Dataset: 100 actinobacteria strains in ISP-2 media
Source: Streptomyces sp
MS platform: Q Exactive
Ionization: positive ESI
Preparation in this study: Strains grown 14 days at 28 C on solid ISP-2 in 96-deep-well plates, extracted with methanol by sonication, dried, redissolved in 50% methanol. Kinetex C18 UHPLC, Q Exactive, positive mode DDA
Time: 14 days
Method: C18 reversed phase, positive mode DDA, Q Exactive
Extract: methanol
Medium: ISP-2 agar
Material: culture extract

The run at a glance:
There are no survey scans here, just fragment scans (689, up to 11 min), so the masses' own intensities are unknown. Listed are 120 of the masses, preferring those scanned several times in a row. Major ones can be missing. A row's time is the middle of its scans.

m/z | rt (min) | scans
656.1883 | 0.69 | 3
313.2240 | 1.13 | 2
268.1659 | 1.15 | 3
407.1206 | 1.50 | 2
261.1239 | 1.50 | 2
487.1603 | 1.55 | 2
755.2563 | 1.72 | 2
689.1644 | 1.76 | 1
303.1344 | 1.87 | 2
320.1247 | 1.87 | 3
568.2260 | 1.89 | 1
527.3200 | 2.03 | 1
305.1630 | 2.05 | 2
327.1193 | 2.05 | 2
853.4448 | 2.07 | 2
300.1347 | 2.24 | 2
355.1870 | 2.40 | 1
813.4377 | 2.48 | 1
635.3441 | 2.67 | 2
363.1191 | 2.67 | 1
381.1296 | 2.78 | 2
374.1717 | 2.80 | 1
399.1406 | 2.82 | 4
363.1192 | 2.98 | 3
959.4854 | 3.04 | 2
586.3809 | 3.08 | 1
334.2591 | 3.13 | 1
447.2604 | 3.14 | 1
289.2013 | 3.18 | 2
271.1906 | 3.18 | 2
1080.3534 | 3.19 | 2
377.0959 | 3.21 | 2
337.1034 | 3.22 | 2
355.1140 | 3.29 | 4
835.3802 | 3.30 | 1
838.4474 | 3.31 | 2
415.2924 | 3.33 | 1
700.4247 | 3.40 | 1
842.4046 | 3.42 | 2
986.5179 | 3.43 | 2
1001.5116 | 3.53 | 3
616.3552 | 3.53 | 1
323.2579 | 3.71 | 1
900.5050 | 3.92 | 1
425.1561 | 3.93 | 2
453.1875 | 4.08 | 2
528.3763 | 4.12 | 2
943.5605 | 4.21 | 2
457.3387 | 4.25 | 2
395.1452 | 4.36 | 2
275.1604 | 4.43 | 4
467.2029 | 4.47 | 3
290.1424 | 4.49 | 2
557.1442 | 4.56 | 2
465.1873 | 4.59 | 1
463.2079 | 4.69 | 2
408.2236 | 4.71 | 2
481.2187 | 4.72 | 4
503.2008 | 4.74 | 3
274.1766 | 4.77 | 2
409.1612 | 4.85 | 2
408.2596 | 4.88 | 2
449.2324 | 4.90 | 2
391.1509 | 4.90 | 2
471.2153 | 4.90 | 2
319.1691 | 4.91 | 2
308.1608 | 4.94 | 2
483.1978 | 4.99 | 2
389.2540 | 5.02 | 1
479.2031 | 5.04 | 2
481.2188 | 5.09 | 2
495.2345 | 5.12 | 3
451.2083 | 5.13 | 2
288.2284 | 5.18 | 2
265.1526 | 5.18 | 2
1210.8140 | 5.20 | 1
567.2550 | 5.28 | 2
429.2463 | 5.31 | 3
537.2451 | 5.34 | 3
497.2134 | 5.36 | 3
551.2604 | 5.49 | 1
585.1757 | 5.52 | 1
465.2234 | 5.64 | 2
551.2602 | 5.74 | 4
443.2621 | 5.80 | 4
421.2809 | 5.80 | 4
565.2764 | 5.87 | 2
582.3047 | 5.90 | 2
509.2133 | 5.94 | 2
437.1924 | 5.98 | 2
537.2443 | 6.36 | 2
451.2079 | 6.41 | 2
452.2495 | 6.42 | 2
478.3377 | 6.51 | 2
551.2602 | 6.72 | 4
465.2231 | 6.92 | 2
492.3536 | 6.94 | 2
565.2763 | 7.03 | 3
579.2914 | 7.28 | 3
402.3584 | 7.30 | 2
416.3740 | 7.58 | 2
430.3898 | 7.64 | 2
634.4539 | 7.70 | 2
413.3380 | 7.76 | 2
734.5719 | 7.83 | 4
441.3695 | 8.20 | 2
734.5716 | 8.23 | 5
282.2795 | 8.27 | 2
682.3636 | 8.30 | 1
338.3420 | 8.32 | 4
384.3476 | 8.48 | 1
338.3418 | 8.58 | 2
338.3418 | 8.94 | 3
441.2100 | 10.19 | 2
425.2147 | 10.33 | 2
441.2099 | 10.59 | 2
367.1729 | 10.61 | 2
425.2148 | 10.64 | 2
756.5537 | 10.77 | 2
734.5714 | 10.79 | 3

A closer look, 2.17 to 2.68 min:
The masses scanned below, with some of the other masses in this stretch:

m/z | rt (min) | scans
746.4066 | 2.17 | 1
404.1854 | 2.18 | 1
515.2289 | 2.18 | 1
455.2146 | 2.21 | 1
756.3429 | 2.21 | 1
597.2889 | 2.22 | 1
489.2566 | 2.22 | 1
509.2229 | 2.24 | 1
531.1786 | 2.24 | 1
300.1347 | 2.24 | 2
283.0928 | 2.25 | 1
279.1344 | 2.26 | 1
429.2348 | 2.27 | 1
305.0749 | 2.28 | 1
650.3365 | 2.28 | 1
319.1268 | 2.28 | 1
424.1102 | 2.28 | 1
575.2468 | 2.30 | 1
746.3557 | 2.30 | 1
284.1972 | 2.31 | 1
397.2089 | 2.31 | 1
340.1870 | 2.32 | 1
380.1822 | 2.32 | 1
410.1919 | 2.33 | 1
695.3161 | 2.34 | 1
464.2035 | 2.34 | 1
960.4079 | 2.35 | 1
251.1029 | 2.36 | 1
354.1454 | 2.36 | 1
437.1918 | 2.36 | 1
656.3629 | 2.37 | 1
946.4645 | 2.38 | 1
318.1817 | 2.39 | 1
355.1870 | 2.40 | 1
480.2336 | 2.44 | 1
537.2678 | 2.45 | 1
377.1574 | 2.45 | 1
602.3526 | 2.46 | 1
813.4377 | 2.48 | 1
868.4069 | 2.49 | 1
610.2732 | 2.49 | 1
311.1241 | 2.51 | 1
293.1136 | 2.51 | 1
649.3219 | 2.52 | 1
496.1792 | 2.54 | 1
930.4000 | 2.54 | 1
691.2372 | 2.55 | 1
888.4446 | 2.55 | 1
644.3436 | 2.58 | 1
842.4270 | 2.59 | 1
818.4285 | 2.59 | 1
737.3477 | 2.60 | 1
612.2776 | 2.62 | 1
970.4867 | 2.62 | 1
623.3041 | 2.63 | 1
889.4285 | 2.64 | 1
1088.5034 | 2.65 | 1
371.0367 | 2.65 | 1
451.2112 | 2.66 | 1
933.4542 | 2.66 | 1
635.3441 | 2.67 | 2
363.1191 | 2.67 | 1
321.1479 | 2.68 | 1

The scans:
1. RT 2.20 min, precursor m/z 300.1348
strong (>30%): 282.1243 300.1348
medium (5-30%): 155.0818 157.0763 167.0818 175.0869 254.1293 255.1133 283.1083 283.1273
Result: [M+H]+ of C16H17N3O3; a weak lead is O=C1C2CC3(O)c4ccccc4NC3N2C(=O)C2CCCN12 or something close to it.
Possible structures for C16H17N3O3 [M+H]+ (probability): O=C1C2CC3(O)c4ccccc4NC3N2C(=O)C2CCCN12 0.29 | none of these 0.71
Annotated peaks: 300.1348 precursor | 283.1083 C16H15N2O3+ (loss of NH3) | 282.1243 C16H16N3O2+ (loss of H2O) | 255.1133 C15H15N2O2+ (loss of CH3NO) | 254.1293 C15H16N3O+ (loss of CH2O2) | 175.0869 C10H11N2O+ | 167.0818 C8H11N2O2+ | 157.0763 C10H9N2+ | 155.0818 C7H11N2O2+

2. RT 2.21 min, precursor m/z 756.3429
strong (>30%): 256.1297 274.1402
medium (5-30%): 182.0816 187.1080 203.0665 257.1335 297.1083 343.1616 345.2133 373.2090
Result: No annotation.

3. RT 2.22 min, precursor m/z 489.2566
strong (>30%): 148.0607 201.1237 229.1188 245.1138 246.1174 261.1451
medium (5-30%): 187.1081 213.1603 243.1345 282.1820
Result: Tentative composition C21H37N4O9+.
Annotated peaks: 282.1820 C14H24N3O3+ | 261.1451 C11H21N2O5+ | 245.1138 C10H17N2O5+ | 243.1345 C11H19N2O4+ | 229.1188 C10H17N2O4+ | 213.1603 C11H21N2O2+ | 201.1237 C9H17N2O3+ | 187.1081 C8H15N2O3+ | 148.0607 C5H10NO4+

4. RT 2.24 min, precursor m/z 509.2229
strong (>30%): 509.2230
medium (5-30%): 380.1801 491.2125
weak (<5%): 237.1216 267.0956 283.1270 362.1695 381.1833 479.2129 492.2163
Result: Likely formula C21H34N4O9 ([M+Na]+, ion C21H34N4NaO9+). Likely class: Polypeptides.
Annotated peaks: 509.2230 precursor | 491.2125 C21H32N4NaO8+ (loss of H2O) | 479.2129 C20H32N4NaO8+ (loss of CH2O) | 380.1801 C16H27N3NaO6+ | 283.1270 C11H20N2NaO5+ | 267.0956 C10H16N2NaO5+ | 237.1216 C10H18N2NaO3+

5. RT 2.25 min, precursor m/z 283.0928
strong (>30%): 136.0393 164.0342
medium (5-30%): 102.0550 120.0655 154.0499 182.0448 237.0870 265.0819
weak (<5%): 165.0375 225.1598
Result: [M+H]+ of C12H14N2O6; a weak lead is N-(3-formamido-2-hydroxybenzoyl)-l-threonine, CC(O)C(NC(=O)c1cccc(NC=O)c1O)C(=O)O or something close to it. Likely class: Benzene and substituted derivatives.
Possible structures for C12H14N2O6 [M+H]+ (probability): N-(3-formamido-2-hydroxybenzoyl)-l-threonine, CC(O)C(NC(=O)c1cccc(NC=O)c1O)C(=O)O 0.39 | COC(=O)C(CO)NC(=O)c1cccc(NC=O)c1O 0.05 | CC(OC(=O)c1cccc(NC=O)c1O)C(N)C(=O)O (in silico) 0.04 | none of these 0.52
Annotated peaks: 265.0819 C12H13N2O5+ (loss of H2O) | 237.0870 C11H13N2O4+ (loss of CH2O2) | 182.0448 C8H8NO4+ | 164.0342 C8H6NO3+ | 154.0499 C7H8NO3+ | 136.0393 C7H6NO2+ | 120.0655 C4H10NO3+ | 102.0550 C4H8NO2+

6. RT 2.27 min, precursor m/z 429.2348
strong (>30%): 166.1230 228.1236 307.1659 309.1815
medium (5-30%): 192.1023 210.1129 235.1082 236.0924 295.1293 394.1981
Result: Ranked ion formulas (unconfirmed): C19H33N4O7+ 0.78. Top candidate: [M+H]+ of C19H32N4O7. Assuming C19H33N4O7+: fragments: 394.1981 C19H28N3O6+, 309.1815 C16H25N2O4+, 307.1659 C16H23N2O4+, 295.1293 C14H19N2O5+, 236.0924 C12H14NO4+, 235.1082 C12H15N2O3+, 228.1236 C11H18NO4+, 210.1129 C11H16NO3+, 192.1023 C11H14NO2+, 166.1230 C10H16NO+. Mass differences fit H2O + NH3 to 394.1981.

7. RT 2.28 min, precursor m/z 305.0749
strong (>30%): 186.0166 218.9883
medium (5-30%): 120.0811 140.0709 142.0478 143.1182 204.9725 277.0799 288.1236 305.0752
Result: Elutes with scan 5, and the two masses fit one molecule, C12H14N2O6, as [M+H]+ there and [M+Na]+ here. The ion is then C12H14N2NaO6+.
Annotated peaks: 305.0752 precursor | 277.0799 C11H14N2NaO5+ (loss of CO) | 186.0166 C8H5NNaO3+ | 142.0478 C4H9NNaO3+ | 140.0709 C7H10NO2+ | 120.0811 C8H10N+

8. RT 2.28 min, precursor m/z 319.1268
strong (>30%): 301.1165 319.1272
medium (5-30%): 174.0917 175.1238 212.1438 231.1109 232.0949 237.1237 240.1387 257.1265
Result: Likely formula C14H20N2O5 ([M+Na]+, ion C14H20N2NaO5+).
Possible structures for C14H20N2O5 [M+Na]+ (probability): CC(=O)NC(CCCCn1c(C=O)ccc1CO)C(=O)O (in silico) 0.09 | CC=CC1CC(C(=O)O)N2C(=O)CC(O)C(NC(C)=O)C12 0.04 | none of these 0.87
Annotated peaks: 319.1272 precursor | 301.1165 C14H18N2NaO4+ (loss of H2O) | 257.1265 C13H18N2NaO2+ (loss of CH2O3) | 237.1237 C12H17N2O3+ (loss of C2H3NaO2) | 232.0949 C11H15NNaO3+ (loss of C3H5NO2) | 231.1109 C11H16N2NaO2+ (loss of C3H4O3) | 175.1238 C11H15N2+ | 174.0917 C11H12NO+

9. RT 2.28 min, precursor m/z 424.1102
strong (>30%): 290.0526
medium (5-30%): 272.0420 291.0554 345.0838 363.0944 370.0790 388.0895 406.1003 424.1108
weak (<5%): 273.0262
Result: Ranked ion formulas (unconfirmed): C19H17F3N3O5+ 0.21. Mass differences fit H2O to 406.1003, 2 H2O to 388.0895.

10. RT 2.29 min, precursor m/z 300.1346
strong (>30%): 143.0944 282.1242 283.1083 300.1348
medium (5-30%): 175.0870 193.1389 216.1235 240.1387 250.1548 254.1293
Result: Likely formula C16H17N3O3 ([M+H]+, ion C16H18N3O3+).
Possible structures for C16H17N3O3 [M+H]+ (probability): O=C1C2CC3(O)c4ccccc4NC3N2C(=O)C2CCCN12 0.29 | none of these 0.71
Annotated peaks: 300.1348 precursor | 283.1083 C16H15N2O3+ (loss of NH3) | 282.1242 C16H16N3O2+ (loss of H2O) | 254.1293 C15H16N3O+ (loss of CH2O2) | 175.0870 C10H11N2O+

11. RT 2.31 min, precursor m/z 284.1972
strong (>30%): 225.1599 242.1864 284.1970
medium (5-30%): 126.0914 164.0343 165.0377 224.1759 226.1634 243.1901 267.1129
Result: Likely formula C14H25N3O3 ([M+H]+, ion C14H26N3O3+).
Possible structures for C14H25N3O3 [M+H]+ (probability): CC(=O)NCCCCC1NC(=O)C(CC(C)C)NC1=O (in silico) 0.13 | none of these 0.87
Annotated peaks: 284.1970 precursor | 242.1864 C12H24N3O2+ (loss of C2H2O) | 225.1599 C12H21N2O2+ (loss of C2H5NO) | 224.1759 C12H22N3O+ (loss of C2H4O2) | 126.0914 C7H12NO+

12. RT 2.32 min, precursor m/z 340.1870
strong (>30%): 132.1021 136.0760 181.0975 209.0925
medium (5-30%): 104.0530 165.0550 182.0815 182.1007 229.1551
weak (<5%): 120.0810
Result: Likely formula C16H25N3O5 ([M+H]+, ion C16H26N3O5+).
Possible structures for C16H25N3O5 [M+H]+ (probability): CCC(C)C(NC(=O)C1CCCN1C(=O)C1CCC(=O)N1)C(=O)O (in silico) 0.07 | CC(C)CC(NC(=O)C1CCCN1C(=O)C1CCC(=O)N1)C(=O)O (in silico) 0.04 | none of these 0.89
Annotated peaks: 229.1551 C11H21N2O3+ | 209.0925 C10H13N2O3+ | 182.0815 C9H12NO3+ | 181.0975 C9H13N2O2+ | 165.0550 C9H9O3+ | 136.0760 C8H10NO+ | 132.1021 C6H14NO2+ | 120.0810 C8H10N+

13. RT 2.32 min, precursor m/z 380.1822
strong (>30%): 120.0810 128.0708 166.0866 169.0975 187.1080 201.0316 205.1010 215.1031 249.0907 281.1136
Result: [M+H]+ of C18H25N3O6; a weak lead is Val-Asp-Phe, CC(C)C(N)C(=O)NC(CC(=O)O)C(=O)NC(Cc1ccccc1)C(=O)O or something close to it. Likely class: Polypeptides.
Annotated peaks: 281.1136 C13H17N2O5+ (loss of C5H9NO) | 249.0907 C17H13O2+ | 215.1031 C9H15N2O4+ | 205.1010 C16H13+ | 187.1080 C8H15N2O3+ | 169.0975 C8H13N2O2+ | 166.0866 C9H12NO2+ | 128.0708 C6H10NO2+ | 120.0810 C8H10N+

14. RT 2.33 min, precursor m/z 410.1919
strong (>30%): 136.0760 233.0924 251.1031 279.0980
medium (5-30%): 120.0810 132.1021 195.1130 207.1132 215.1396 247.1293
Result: Ranked ion formulas (unconfirmed): C19H28N3O7+ 0.35. Mass differences fit C8H13NO5 to 207.1132. Low-mass fragments fit 136.0760 C8H10NO+, 132.1021 C6H14NO2+, 120.0810 C8H10N+. Often a marker: 136.0760 (tyrosine immonium); isomers are possible.

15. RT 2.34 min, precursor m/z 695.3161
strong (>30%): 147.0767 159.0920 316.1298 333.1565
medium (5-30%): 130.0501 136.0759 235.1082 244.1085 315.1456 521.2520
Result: Low-mass fragments fit 159.0920 C10H11N2+, 136.0759 C8H10NO+, 130.0501 C5H8NO3+. Often a marker: 159.0920 (tryptophan immonium), 136.0759 (tyrosine immonium); isomers are possible.

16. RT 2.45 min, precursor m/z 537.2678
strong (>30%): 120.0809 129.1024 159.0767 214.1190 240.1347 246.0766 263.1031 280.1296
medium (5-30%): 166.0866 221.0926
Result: Low-mass fragments fit 129.1024 C6H13N2O+, 120.0809 C8H10N+. Often a marker: 120.0809 (phenylalanine immonium); isomers are possible.

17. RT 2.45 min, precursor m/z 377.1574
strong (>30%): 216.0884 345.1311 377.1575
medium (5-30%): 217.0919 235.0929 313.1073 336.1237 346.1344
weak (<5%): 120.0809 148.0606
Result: Tentative composition C16H21N6O5+.
Possible structures for C16H20N6O5 [M+H]+ (probability): COC(=O)NC(CCc1c(C)nc2n(C)c3nc[nH]c3c(=O)n12)C(=O)OC 0.49 | none of these 0.51
Annotated peaks: 377.1575 precursor | 345.1311 C15H17N6O4+ (loss of CH4O) | 235.0929 C9H11N6O2+ | 216.0884 C10H10N5O+

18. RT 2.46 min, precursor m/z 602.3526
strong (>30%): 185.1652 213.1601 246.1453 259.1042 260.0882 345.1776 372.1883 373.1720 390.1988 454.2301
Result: Unknown.

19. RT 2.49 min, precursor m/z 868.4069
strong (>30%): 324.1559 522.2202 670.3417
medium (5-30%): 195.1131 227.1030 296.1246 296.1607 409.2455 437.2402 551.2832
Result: Tentative composition C37H58N9O15+. A better scan would help confirm this.
Annotated peaks: 195.1131 C10H15N2O2+

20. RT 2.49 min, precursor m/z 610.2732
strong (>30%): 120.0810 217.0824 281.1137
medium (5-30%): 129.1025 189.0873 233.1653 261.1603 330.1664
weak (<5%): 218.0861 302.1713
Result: Tentative composition C27H40N5O11+.
Possible structures for C27H39N5O11 [M+H]+ (probability): CCC(C)C(NC(=O)C(CC(=O)O)NC(=O)C(N)C(C)O)C(=O)NC(CC(=O)O)C(=O)NC(Cc1ccccc1)C(=O)O (in silico) 0.10 | CC(C)C(NC(=O)C(Cc1ccccc1)NC(=O)C(CO)NC(=O)C(CCC(=O)O)NC(=O)C(N)CCC(=O)O)C(=O)O 0.04 | none of these 0.86
Annotated peaks: 330.1664 C14H24N3O6+ | 281.1137 C13H17N2O5+ | 261.1603 C15H21N2O2+ | 233.1653 C14H21N2O+ | 217.0824 C8H13N2O5+ | 189.0873 C7H13N2O4+ | 129.1025 C6H13N2O+ | 120.0810 C8H10N+

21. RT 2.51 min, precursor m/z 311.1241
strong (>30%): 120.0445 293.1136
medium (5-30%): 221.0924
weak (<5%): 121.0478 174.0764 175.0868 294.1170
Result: Tentative composition C14H19N2O6+.
Annotated peaks: 293.1136 C14H17N2O5+ (loss of H2O) | 221.0924 C11H13N2O3+ (loss of C3H6O3) | 174.0764 C7H12NO4+ | 120.0445 C7H6NO+

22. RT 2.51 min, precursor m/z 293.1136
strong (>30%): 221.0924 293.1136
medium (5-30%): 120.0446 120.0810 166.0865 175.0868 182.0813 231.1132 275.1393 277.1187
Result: Tentative composition C14H17N2O5+.
Annotated peaks: 293.1136 precursor | 231.1132 C13H15N2O2+ (loss of CH2O3) | 221.0924 C11H13N2O3+ (loss of C3H4O2) | 182.0813 C9H12NO3+ | 175.0868 C10H11N2O+ | 166.0865 C9H12NO2+ | 120.0810 C8H10N+ | 120.0446 C7H6NO+

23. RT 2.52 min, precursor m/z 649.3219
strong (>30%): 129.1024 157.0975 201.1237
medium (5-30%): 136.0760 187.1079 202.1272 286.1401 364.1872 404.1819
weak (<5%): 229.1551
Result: Low-mass fragments fit 136.0760 C8H10NO+, 129.1024 C6H13N2O+.

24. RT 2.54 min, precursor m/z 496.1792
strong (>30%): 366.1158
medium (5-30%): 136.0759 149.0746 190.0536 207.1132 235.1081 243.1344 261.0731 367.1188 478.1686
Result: Likely formula C22H27N5O7 ([M+Na]+, ion C22H27N5NaO7+). This ion alone may not settle the call.
Annotated peaks: 478.1686 C22H25N5NaO6+ (loss of H2O) | 366.1158 C16H17N5NaO4+ | 207.1132 C11H15N2O2+ | 136.0759 C8H10NO+

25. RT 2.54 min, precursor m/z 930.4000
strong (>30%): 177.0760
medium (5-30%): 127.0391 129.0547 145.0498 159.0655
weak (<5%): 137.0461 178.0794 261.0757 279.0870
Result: Low-mass fragments fit 129.0547 C6H9O3+, 127.0391 C6H7O3+.

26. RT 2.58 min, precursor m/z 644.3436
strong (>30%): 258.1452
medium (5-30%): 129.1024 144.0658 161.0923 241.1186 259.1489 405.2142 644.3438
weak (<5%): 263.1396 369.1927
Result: Low-mass fragments fit 144.0658 C6H10NO3+, 129.1024 C6H13N2O+.

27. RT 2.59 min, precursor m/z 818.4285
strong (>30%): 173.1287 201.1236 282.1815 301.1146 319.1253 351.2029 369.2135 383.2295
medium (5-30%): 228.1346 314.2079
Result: Not annotated.

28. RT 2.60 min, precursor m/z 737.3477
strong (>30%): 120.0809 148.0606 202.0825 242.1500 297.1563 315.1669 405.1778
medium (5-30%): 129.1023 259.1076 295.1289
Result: Low-mass fragments fit 129.1023 C6H13N2O+, 120.0809 C8H10N+. Often a marker: 120.0809 (phenylalanine immonium); isomers are possible.

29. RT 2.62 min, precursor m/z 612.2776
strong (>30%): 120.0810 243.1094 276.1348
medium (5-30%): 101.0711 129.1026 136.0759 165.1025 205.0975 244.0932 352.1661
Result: Likely formula C29H37N7O8 ([M+H]+, ion C29H38N7O8+).
Annotated peaks: 352.1661 C20H22N3O3+ | 276.1348 C14H18N3O3+ | 243.1094 C9H15N4O4+ | 205.0975 C11H13N2O2+ | 165.1025 C9H13N2O+ | 136.0759 C8H10NO+ | 129.1026 C6H13N2O+ | 120.0810 C8H10N+ | 101.0711 C4H9N2O+

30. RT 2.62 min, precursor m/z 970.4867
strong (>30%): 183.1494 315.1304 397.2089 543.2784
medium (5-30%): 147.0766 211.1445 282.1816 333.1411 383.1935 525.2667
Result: Tentative composition C46H68N9O14+. This ion alone may not settle the call.
Annotated peaks: 282.1816 C14H24N3O3+ | 211.1445 C11H19N2O2+ | 183.1494 C10H19N2O+ | 147.0766 C5H11N2O3+

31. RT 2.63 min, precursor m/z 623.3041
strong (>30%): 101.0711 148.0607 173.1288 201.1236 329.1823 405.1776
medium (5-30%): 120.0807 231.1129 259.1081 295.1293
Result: Low-mass fragments fit 120.0807 C8H10N+, 101.0711 C4H9N2O+.

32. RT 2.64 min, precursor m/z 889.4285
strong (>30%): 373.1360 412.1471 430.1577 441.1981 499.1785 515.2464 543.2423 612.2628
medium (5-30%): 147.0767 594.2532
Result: Low-mass fragments fit 147.0767 C5H11N2O3+.

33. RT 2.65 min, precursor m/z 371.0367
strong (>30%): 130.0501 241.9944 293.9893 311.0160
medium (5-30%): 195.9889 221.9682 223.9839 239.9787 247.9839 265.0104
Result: Ranked ion formulas (unconfirmed): C14H15N2O6S2+ 0.74. Top candidate: [M+H]+ of C14H14N2O6S2. Assuming C14H15N2O6S2+: fragment formulas: 311.0160 C12H11N2O4S2+, 293.9893 C12H8NO4S2+, 265.0104 C11H9N2O2S2+, 247.9839 C11H6NO2S2+, 241.9944 C9H8NO3S2+, 239.9787 C9H6NO3S2+, 223.9839 C9H6NO2S2+, 195.9889 C8H6NOS2+, 130.0501 C5H8NO3+. Mass differences fit C2H4O2 to 311.0160, C5H7NO3 to 241.9944.

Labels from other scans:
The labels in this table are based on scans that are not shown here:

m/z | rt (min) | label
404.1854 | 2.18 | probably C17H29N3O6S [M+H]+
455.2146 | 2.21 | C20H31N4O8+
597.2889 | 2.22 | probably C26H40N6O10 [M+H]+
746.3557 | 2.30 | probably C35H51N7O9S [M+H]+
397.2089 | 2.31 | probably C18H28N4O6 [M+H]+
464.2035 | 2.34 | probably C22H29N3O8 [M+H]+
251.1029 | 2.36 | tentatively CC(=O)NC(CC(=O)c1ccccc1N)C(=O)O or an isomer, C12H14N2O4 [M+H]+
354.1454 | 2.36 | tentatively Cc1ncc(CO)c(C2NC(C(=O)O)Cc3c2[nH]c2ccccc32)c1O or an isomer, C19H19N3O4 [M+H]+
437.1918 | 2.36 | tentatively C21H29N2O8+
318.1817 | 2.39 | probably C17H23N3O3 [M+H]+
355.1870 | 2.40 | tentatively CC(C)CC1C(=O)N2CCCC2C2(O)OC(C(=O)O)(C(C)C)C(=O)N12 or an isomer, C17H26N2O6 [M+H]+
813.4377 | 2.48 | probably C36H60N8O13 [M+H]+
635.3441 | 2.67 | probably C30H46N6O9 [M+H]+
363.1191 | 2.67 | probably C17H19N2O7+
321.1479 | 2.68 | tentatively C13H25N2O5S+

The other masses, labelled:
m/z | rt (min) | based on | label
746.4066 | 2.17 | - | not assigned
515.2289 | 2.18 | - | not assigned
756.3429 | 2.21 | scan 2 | not assigned
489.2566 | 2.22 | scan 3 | tentatively C21H37N4O9+
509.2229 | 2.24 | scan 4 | probably C21H34N4O9 [M+Na]+
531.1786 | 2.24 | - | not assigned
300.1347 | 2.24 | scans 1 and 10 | tentatively O=C1C2CC3(O)c4ccccc4NC3N2C(=O)C2CCCN12 or an isomer, C16H17N3O3 [M+H]+
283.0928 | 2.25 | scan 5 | tentatively N-(3-formamido-2-hydroxybenzoyl)-l-threonine or an isomer, C12H14N2O6 [M+H]+
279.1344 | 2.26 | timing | probably [M+H-H2O]+ of the molecule that gives 319.1268 (C14H20N2O5)
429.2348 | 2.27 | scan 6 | not assigned
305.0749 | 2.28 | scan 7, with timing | probably [M+Na]+ of the molecule that gives 283.0928 (tentatively N-(3-formamido-2-hydroxybenzoyl)-l-threonine or an isomer)
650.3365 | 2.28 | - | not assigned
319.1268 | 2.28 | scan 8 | probably C14H20N2O5 [M+Na]+
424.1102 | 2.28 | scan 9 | not assigned
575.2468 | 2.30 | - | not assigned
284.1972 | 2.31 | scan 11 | probably C14H25N3O3 [M+H]+
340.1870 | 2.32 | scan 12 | probably C16H25N3O5 [M+H]+
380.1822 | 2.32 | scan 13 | tentatively Val-Asp-Phe or an isomer, C18H25N3O6 [M+H]+
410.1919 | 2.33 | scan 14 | not assigned
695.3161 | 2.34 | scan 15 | not assigned
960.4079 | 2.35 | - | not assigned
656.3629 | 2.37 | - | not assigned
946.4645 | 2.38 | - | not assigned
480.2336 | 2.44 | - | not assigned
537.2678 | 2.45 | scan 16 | not assigned
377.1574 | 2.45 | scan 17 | tentatively C16H21N6O5+
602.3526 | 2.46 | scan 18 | not assigned
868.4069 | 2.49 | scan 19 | tentatively C37H58N9O15+
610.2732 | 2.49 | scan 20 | tentatively C27H40N5O11+
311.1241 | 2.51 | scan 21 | tentatively C14H19N2O6+
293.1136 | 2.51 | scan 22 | tentatively C14H17N2O5+
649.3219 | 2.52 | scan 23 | not assigned
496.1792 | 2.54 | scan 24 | probably C22H27N5O7 [M+Na]+
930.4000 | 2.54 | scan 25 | not assigned
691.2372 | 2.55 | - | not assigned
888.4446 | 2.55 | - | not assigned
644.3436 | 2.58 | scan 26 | not assigned
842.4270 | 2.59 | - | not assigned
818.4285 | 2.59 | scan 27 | not assigned
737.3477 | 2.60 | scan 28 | not assigned
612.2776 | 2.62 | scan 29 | probably C29H37N7O8 [M+H]+
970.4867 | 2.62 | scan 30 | tentatively C46H68N9O14+
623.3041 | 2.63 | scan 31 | not assigned
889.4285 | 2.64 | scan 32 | not assigned
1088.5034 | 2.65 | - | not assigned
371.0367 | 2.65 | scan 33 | not assigned
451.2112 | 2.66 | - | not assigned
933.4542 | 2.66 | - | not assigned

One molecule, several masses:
- At 2.25 min, 2 masses probably come from one molecule, tentatively N-(3-formamido-2-hydroxybenzoyl)-l-threonine or an isomer (C12H14N2O6): 283.0928 [M+H]+ and 305.0749 [M+Na]+.
- At 2.28 min, 2 masses probably come from one molecule, C14H20N2O5: 319.1268 [M+Na]+ and 279.1344 [M+H-H2O]+.